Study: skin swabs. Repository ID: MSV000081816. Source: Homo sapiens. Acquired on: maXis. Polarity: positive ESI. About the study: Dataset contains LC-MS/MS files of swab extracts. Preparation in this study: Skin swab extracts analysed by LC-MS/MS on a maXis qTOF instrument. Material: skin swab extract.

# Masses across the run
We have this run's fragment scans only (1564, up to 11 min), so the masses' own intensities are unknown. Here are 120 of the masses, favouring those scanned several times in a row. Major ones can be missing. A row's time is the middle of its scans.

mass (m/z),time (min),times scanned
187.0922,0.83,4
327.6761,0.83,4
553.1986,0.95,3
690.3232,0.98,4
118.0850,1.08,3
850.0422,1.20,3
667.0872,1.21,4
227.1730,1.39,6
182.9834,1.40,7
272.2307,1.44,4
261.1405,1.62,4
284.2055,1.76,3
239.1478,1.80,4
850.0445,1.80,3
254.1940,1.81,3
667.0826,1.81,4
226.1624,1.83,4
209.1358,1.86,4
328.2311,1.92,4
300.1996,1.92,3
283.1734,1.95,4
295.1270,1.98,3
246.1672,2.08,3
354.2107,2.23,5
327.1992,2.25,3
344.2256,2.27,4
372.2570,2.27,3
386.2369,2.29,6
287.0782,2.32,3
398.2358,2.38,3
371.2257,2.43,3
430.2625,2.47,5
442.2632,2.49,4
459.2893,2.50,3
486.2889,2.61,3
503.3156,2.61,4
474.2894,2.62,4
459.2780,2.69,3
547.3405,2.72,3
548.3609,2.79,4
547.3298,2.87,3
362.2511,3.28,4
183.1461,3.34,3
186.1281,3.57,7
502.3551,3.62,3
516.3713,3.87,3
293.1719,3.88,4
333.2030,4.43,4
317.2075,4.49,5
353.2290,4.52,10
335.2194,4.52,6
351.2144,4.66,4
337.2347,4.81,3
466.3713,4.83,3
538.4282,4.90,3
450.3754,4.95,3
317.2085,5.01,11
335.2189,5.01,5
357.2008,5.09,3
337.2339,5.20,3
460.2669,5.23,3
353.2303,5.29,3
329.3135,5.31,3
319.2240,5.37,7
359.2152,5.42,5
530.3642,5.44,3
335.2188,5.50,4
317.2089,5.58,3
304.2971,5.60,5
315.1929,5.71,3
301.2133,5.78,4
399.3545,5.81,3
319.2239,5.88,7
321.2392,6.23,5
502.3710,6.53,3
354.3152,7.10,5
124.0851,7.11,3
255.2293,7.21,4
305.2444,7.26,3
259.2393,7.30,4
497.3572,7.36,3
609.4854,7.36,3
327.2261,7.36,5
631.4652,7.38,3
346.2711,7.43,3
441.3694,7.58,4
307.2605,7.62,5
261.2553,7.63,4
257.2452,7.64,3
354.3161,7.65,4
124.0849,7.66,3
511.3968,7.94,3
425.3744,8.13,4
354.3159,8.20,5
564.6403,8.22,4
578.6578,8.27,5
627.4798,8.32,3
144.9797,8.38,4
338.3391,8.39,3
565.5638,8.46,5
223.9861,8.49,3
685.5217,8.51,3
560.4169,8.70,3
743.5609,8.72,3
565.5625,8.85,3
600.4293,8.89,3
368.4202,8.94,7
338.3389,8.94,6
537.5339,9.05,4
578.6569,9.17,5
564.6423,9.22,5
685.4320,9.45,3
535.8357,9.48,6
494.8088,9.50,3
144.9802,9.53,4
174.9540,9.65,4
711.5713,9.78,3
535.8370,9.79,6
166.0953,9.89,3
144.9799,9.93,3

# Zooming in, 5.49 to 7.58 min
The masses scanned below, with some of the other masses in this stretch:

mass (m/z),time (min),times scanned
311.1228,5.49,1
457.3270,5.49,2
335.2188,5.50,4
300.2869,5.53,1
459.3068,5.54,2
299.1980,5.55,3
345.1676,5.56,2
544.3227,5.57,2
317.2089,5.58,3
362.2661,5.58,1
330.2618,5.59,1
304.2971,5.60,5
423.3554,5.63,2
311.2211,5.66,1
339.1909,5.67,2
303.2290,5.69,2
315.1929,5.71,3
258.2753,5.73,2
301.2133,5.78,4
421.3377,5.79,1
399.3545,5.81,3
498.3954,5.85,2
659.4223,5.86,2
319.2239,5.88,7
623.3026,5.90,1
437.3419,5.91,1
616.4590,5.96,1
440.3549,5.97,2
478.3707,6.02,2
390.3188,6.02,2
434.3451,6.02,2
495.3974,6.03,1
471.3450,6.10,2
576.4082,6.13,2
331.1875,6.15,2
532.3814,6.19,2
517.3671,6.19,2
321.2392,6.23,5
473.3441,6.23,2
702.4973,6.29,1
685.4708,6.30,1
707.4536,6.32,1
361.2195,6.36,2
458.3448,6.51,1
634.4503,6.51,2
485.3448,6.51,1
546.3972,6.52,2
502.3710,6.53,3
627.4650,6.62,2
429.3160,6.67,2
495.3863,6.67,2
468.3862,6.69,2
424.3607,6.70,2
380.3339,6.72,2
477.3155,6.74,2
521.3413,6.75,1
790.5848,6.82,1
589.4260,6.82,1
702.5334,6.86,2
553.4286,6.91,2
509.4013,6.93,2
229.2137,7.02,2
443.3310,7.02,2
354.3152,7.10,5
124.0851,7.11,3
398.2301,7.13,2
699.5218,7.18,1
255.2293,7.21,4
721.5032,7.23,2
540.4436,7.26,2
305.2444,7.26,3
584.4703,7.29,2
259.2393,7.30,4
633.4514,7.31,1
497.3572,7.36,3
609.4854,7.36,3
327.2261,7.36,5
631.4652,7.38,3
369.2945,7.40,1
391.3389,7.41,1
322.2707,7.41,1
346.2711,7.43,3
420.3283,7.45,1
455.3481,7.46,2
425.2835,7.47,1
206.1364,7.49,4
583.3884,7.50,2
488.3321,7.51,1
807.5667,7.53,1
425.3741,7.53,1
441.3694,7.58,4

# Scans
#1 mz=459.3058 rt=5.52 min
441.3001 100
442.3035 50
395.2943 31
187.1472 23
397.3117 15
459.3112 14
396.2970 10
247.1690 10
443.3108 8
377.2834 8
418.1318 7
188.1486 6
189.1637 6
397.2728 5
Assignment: Tentative composition C28H43O5+. A better scan would help confirm this. Confidence 0.77.
Peaks:
459.3112 precursor
441.3001 C28H41O4+
397.3117 C27H41O2+
397.2728 C26H37O3+
395.2943 C27H39O2+
377.2834 C27H37O+
247.1690 C16H23O2+
189.1637 C14H21+
187.1472 C14H19+

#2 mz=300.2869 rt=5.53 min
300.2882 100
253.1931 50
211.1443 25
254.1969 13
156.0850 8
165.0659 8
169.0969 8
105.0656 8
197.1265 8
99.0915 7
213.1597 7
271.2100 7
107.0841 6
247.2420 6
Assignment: Tentative composition C18H38NO2+. A better scan would help confirm this.

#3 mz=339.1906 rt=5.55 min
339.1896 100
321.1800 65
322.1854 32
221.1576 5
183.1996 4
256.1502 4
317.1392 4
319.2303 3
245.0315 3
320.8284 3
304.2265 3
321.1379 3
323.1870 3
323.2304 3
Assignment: Likely formula C20H28O3 ([M+Na]+, ion C20H28NaO3+). A better scan would help confirm this. Confidence 0.81.
Peaks:
339.1896 precursor
321.1800 C20H26NaO2+
Structure candidates for C20H28O3 [M+Na]+, most likely first:
CC(C)(O)c1ccc2c(c1)CCC1C(C)(C(=O)O)CCCC21C (0.16)
CC(C)c1ccc2c(c1)C(O)CC1C(C)(C(=O)O)CCCC21C (0.08)
none of these (0.76)

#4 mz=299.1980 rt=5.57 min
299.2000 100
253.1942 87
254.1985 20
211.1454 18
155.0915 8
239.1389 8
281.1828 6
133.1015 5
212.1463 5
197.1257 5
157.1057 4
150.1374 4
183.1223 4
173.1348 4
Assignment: The ion is C20H27O2+. A better scan would help confirm this. Confidence 0.93.
Peaks:
299.2000 precursor
253.1942 C19H25+
211.1454 C16H19+
133.1015 C10H13+

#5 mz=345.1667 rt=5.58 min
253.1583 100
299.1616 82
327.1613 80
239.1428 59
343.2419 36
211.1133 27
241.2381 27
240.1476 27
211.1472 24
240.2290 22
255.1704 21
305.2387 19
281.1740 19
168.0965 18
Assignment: Tentative composition C20H25O5+. Confidence 0.78.
Peaks:
327.1613 C20H23O4+
299.1616 C19H23O3+
253.1583 C18H21O+
239.1428 C17H19O+
211.1472 C16H19+
211.1133 C15H15O+

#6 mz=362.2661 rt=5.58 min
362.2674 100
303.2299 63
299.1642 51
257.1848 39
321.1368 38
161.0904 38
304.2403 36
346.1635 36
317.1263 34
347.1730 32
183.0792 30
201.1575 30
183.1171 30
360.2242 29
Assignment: Tentative composition C22H36NO3+. A better scan would help confirm this. Much of the strong signal is not assigned to this ion.

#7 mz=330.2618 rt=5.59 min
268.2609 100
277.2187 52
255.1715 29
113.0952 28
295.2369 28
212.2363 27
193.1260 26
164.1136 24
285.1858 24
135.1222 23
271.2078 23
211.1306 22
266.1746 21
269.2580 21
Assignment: Tentative composition C18H36NO4+. Much of the strong signal is not assigned to this ion.

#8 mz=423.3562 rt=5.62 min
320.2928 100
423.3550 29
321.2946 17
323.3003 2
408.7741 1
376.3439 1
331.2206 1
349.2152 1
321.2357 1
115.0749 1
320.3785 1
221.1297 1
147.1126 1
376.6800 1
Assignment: [M+H]+ of C25H46N2O3; a weak lead is CCCCCC=CCC=CCCCCCCCC(=O)NCCC[N+](C)(C)CC(=O)[O-] or something close to it. Confidence 0.54.
Peaks:
423.3550 precursor
320.2928 C21H38NO+

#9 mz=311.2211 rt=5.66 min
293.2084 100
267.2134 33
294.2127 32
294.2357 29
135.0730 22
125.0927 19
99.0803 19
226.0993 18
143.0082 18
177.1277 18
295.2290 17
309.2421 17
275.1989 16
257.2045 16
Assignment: Likely the lipid FA 18:3;O2 (C18H30O4, [M+H]+). Much of the strong signal is not assigned to this ion.

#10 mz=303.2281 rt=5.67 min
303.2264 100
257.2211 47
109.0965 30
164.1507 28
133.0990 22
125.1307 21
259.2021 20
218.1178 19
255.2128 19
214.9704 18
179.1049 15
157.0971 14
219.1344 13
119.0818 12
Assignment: Mass differences fit CH2O2 to 257.2211. By mass alone: 125.1307 C9H17+.

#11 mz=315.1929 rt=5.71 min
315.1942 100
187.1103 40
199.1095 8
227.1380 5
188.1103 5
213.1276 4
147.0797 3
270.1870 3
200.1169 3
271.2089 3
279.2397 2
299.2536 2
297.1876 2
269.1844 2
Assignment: Likely formula C20H26O3 ([M+H]+, ion C20H27O3+). A better scan would help confirm this. Confidence 0.78.
Peaks:
315.1942 precursor
297.1876 C20H25O2+
213.1276 C15H17O+
199.1095 C14H15O+
187.1103 C13H15O+
147.0797 C10H11O+
Structure candidates for C20H26O3 [M+H]+, most likely first:
CC(C)c1ccc2c(c1)C(=O)CC1C(C)(C(=O)O)CCCC21C (0.38)
CC(C)c1ccc2c(c1)C(=O)CC1C(C)(OC=O)CCCC21C (0.07)
CC(C)c1ccc2c(c1)C(=O)C(O)C1C(C)(C=O)CCCC21C (0.07)
none of these (0.48)

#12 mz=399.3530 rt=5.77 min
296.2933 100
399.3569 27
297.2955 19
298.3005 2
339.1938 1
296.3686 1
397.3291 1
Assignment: [M+H]+ of C23H46N2O3; probably pendecamaine, CCCCCCCCCCCCCCCC(=O)NCCC[N+](C)(C)CC(=O)[O-] or a near isomer. Confidence 0.80.
Peaks:
399.3569 precursor
296.2933 C19H38NO+

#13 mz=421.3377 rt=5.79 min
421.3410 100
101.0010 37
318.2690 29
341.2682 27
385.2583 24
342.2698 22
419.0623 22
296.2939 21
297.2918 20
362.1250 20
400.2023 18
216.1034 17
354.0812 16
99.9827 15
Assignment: Appears at about the same time as scan 12, and the two masses fit one molecule, C23H46N2O3, as [M+H]+ there and [M+Na]+ here. So this ion is probably C23H46N2NaO3+.

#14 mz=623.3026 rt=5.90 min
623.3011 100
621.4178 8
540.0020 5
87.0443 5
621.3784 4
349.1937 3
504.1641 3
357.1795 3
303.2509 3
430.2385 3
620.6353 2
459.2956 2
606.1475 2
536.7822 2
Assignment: By mass alone: 87.0443 C4H7O2+.

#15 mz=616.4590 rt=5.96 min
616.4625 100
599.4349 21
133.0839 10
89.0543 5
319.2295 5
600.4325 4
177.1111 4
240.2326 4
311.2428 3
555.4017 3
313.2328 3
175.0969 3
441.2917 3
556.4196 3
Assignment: Tentative composition C30H66NO11+. This spectrum alone may not be enough to confirm it. Confidence 0.63.
Peaks:
616.4625 precursor
600.4325 C29H62NO11+
599.4349 C30H63O11+
240.2326 C15H30NO+
177.1111 C8H17O4+
175.0969 C8H15O4+
133.0839 C6H13O3+

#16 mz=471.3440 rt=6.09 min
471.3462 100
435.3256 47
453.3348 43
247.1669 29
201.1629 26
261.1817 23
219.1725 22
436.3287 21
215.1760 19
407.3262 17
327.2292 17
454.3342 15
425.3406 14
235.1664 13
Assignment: The ion is C30H47O4+. Confidence 1.00.
Peaks:
471.3462 precursor
453.3348 C30H45O3+
435.3256 C30H43O2+
425.3406 C29H45O2+
407.3262 C29H43O+
327.2292 C22H31O2+
261.1817 C17H25O2+
247.1669 C16H23O2+
235.1664 C15H23O2+
219.1725 C15H23O+
201.1629 C15H21+

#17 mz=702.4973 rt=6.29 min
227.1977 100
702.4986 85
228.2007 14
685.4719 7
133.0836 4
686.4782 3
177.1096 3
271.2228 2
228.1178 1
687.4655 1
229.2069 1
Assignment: [M+NH4]+ of C34H68O13; probably CCCCCCCCCCCC(=O)OCCOCCOCCOCCOCCOCCOCCOCCOCCOCCOCCO or a near isomer. Confidence 0.75.
Peaks:
702.4986 precursor
685.4719 C34H69O13+
227.1977 C14H27O2+

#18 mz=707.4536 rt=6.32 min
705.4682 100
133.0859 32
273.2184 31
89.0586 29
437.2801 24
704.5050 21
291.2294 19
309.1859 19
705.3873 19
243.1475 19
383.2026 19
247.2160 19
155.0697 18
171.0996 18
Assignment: Comes out with scan 17, and together they fit one molecule, C34H68O13, as [M+NH4]+ there and [M+Na]+ here. So this ion is probably C34H68NaO13+.

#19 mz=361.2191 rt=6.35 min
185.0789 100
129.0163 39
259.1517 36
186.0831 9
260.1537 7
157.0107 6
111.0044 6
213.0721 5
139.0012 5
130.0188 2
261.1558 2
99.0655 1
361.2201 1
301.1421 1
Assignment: [M+H]+, C18H32O7, CCCCOC(=O)CC(O)(CC(=O)OCCCC)C(=O)OCCCC, Tributyl citrate [level 2] Isomers are not excluded.
Peaks:
259.1517 C13H23O5+
185.0789 C9H13O4+
129.0163 C5H5O4+

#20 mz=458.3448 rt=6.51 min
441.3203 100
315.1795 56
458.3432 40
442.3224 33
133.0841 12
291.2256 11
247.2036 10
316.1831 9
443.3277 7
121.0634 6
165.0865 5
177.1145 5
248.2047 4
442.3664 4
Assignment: Likely formula C25H44O6 ([M+NH4]+, ion C25H48NO6+). Confidence 0.94.
Peaks:
458.3432 precursor
441.3203 C25H45O6+
315.1795 C16H27O6+
247.2036 C17H27O+
121.0634 C8H9O+
Structure candidates for C25H44O6 [M+NH4]+, most likely first:
CCCCCCC(C)(C)c1ccc(OCCOCCOCCOCCOCCO)cc1 (0.50)
CCCCCCCCCc1ccc(OCCOCCOCCOCCOCCO)cc1 (0.06)
CCC(C)CCC(CC)c1ccc(OCCOCCOCCOCCOCCO)cc1 (0.04)
CCCCCC(C)(CC)c1ccc(OCCOCCOCCOCCOCCO)cc1 (0.04)
none of these (0.36)

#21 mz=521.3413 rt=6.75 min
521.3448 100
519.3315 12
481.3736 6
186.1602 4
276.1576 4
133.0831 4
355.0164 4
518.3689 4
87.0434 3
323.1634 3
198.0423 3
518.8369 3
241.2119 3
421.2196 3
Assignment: By mass alone: 87.0434 C4H7O2+.

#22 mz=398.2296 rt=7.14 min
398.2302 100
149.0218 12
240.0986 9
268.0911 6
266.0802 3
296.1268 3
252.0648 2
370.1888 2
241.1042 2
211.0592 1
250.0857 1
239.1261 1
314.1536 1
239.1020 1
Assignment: [M+H]+ of C24H31NO4; best candidate, uncertain: Diethylamino hydroxybenzoyl hexyl benzoate, CCCCCCOC(=O)c1ccccc1C(=O)c1ccc(N(CC)CC)cc1O.

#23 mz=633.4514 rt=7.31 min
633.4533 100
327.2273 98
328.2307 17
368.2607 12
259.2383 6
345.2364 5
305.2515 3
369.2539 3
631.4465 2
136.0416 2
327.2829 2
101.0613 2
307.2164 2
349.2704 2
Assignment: [M+Na]+ of C32H66O10; a weak lead is CCCCCCCCCCCCCCOCCOCCOCCOCCOCCOCCOCCOCCOCCO or something close to it. Another ion of the same compound would help confirm this. Confidence 0.63.

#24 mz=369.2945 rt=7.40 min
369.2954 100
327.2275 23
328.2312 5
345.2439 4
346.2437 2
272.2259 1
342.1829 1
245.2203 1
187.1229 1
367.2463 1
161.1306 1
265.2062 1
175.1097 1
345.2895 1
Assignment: Tentative composition C20H42NaO4+. Another ion of the same compound would help confirm this.

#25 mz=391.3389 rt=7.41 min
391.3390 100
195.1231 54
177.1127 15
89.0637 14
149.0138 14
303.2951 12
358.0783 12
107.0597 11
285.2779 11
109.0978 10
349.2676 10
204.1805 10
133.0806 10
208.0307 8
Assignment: Tentative composition C22H47O5+.

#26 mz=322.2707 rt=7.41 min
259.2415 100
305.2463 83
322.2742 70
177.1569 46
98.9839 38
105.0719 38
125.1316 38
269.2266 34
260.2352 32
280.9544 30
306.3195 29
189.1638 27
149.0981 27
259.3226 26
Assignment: The ion is C20H36NO2+. A better scan would help confirm this.

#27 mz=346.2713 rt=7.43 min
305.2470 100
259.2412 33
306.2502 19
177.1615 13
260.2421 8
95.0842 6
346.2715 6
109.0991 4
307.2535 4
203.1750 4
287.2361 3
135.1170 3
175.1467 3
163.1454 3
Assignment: Tentative composition C22H36NO2+. Confidence 0.70.
Peaks:
346.2715 precursor
305.2470 C20H33O2+
259.2412 C19H31+
177.1615 C13H21+
95.0842 C7H11+

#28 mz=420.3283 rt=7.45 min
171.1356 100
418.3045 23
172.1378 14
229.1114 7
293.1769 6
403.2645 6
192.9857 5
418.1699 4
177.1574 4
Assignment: Tentative composition C22H46NO6+. A better scan would help confirm this. Much of the strong signal is not assigned to this ion.

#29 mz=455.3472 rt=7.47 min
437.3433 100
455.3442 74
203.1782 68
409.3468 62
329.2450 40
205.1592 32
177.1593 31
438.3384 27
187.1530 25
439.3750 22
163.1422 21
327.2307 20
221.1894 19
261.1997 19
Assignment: By mass alone: 163.1422 C7H19N2O2+.

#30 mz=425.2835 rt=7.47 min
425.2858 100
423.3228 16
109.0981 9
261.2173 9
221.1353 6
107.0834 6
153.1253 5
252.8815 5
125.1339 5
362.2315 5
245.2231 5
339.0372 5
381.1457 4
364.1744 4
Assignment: Tentative composition C22H42NaO6+. Another ion of the same compound would help confirm this.

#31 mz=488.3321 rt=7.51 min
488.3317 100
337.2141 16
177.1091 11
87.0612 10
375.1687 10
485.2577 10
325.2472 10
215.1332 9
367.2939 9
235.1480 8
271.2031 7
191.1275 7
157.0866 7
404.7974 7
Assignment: No annotation.

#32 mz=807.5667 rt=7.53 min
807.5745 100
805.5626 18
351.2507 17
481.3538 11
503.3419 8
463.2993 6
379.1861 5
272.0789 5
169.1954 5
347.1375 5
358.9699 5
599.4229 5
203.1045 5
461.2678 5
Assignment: By mass alone: 169.1954 C12H25+.

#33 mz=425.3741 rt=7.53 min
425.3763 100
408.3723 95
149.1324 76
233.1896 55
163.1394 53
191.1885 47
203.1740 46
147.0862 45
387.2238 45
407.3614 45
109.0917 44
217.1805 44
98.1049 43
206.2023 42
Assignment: The ion is C30H49O+. A better scan would help confirm this.

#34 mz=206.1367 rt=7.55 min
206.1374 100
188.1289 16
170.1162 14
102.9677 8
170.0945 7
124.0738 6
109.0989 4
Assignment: [M+H]+ of C9H19NO4; best candidate, uncertain: Dexpanthenol, CC(C)(CO)C(O)C(=O)NCCCO. A better scan would help confirm this. Confidence 0.54.
Peaks:
206.1374 precursor
188.1289 C9H18NO3+
170.1162 C9H16NO2+
124.0738 C7H10NO+
Structure candidates for C9H19NO4 [M+H]+, most likely first:
Dexpanthenol, CC(C)(CO)C(O)C(=O)NCCCO (0.54)
CC(O)CNC(=O)C(O)C(C)(C)CO (in silico) (0.05)
none of these (0.41)

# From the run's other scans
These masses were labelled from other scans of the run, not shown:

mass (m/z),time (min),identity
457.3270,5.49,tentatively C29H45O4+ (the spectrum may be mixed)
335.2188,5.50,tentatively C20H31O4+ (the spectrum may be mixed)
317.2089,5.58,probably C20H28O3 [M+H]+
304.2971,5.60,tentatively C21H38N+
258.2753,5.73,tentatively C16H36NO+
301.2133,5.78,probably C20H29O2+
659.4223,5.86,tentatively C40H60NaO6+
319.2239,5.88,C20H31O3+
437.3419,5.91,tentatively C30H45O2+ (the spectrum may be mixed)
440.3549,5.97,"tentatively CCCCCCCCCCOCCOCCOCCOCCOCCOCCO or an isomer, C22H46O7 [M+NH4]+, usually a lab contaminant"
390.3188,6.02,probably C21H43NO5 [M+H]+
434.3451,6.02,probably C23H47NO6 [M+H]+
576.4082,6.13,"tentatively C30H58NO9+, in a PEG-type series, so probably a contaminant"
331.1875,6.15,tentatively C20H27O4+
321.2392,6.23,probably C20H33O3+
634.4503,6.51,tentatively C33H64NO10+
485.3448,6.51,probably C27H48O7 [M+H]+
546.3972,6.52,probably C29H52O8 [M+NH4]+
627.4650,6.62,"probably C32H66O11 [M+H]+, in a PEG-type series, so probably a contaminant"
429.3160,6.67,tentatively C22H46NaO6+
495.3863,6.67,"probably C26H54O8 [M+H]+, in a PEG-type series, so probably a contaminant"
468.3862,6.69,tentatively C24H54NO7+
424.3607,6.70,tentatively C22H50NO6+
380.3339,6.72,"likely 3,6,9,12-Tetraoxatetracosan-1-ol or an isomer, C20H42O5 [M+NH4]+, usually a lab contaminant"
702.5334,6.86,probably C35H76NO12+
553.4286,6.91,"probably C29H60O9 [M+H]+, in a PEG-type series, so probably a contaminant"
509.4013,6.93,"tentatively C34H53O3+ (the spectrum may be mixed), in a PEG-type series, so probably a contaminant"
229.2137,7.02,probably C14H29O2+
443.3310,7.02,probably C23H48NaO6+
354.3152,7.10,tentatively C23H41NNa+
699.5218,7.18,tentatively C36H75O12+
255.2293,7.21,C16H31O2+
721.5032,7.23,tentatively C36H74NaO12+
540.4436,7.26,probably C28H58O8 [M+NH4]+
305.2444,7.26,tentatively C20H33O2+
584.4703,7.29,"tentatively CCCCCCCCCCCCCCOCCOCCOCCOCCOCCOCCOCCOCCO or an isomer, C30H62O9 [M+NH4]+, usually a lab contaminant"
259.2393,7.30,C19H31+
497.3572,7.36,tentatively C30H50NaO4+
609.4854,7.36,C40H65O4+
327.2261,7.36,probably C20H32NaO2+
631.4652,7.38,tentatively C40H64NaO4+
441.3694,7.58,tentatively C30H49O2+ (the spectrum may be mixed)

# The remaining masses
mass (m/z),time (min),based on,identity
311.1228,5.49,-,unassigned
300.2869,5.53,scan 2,tentatively C18H38NO2+
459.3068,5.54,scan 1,tentatively C28H43O5+
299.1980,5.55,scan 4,probably C20H27O2+
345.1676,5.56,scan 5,tentatively C20H25O5+
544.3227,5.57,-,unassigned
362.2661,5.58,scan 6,tentatively C22H36NO3+ (the spectrum may be mixed)
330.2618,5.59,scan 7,tentatively C18H36NO4+ (the spectrum may be mixed)
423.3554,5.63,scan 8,"tentatively CCCCCC=CCC=CCCCCCCCC(=O)NCCC[N+](C)(C)CC(=O)[O-] or an isomer, C25H46N2O3 [M+H]+"
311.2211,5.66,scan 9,"likely FA 18:3;O2, C18H30O4 [M+H]+ (the spectrum may be mixed)"
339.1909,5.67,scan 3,probably C20H28O3 [M+Na]+
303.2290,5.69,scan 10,unassigned
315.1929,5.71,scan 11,probably C20H26O3 [M+H]+
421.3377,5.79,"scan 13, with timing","probably [M+Na]+ of the molecule that gives 399.3545 (likely pendecamaine or an isomer), usually a lab contaminant"
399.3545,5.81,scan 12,"likely pendecamaine or an isomer, C23H46N2O3 [M+H]+, usually a lab contaminant"
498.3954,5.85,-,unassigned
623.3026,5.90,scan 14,unassigned
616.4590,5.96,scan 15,tentatively C30H66NO11+
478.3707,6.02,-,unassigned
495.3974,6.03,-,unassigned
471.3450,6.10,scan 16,C30H47O4+
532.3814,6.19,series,"likely a PEG-type polymer or detergent, in a series with steps of C2H4O"
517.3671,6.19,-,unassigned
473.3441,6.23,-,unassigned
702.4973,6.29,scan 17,"likely CCCCCCCCCCCC(=O)OCCOCCOCCOCCOCCOCCOCCOCCOCCOCCOCCO or an isomer, C34H68O13 [M+NH4]+, usually a lab contaminant"
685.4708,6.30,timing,"probably [M+H]+ of the molecule that gives 702.4973 (C34H68O13), usually a lab contaminant"
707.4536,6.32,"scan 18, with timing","probably [M+Na]+ of the molecule that gives 702.4973 (C34H68O13), usually a lab contaminant"
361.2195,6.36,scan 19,"putatively Tributyl citrate, C18H32O7 [M+H]+, usually a lab contaminant"
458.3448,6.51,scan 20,probably C25H44O6 [M+NH4]+
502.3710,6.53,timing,probably [M+NH4]+ of the molecule that gives 485.3448 (C27H48O7)
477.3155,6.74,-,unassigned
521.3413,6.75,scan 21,unassigned
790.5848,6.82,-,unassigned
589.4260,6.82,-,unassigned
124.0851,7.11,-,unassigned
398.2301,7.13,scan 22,"tentatively Diethylamino hydroxybenzoyl hexyl benzoate, C24H31NO4 [M+H]+"
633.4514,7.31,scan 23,"tentatively CCCCCCCCCCCCCCOCCOCCOCCOCCOCCOCCOCCOCCOCCO or an isomer, C32H66O10 [M+Na]+, usually a lab contaminant"
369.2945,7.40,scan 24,tentatively C20H42NaO4+
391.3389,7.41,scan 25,tentatively C22H47O5+
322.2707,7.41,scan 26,probably C20H36NO2+
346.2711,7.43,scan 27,tentatively C22H36NO2+
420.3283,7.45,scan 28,tentatively C22H46NO6+ (the spectrum may be mixed)
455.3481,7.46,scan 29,unassigned
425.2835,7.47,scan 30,tentatively C22H42NaO6+
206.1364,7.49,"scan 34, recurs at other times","tentatively Dexpanthenol, C9H19NO4 [M+H]+ (perhaps background, or a peak's tail)"
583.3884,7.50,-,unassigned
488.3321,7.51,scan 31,unassigned
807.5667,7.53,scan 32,unassigned
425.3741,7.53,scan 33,probably C30H49O+

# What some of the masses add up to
- At 5.81 min, 2 masses probably come from one molecule, likely pendecamaine or an isomer (C23H46N2O3), usually a lab contaminant: 399.3545 [M+H]+ and 421.3377 [M+Na]+.
- At 6.29 min, 3 masses probably come from one molecule, likely CCCCCCCCCCCC(=O)OCCOCCOCCOCCOCCOCCOCCOCCOCCOCCOCCO or an isomer (C34H68O13), usually a lab contaminant: 702.4973 [M+NH4]+, 685.4708 [M+H]+ and 707.4536 [M+Na]+.
- At 6.51 min, 2 masses probably come from one molecule, C27H48O7: 485.3448 [M+H]+ and 502.3710 [M+NH4]+.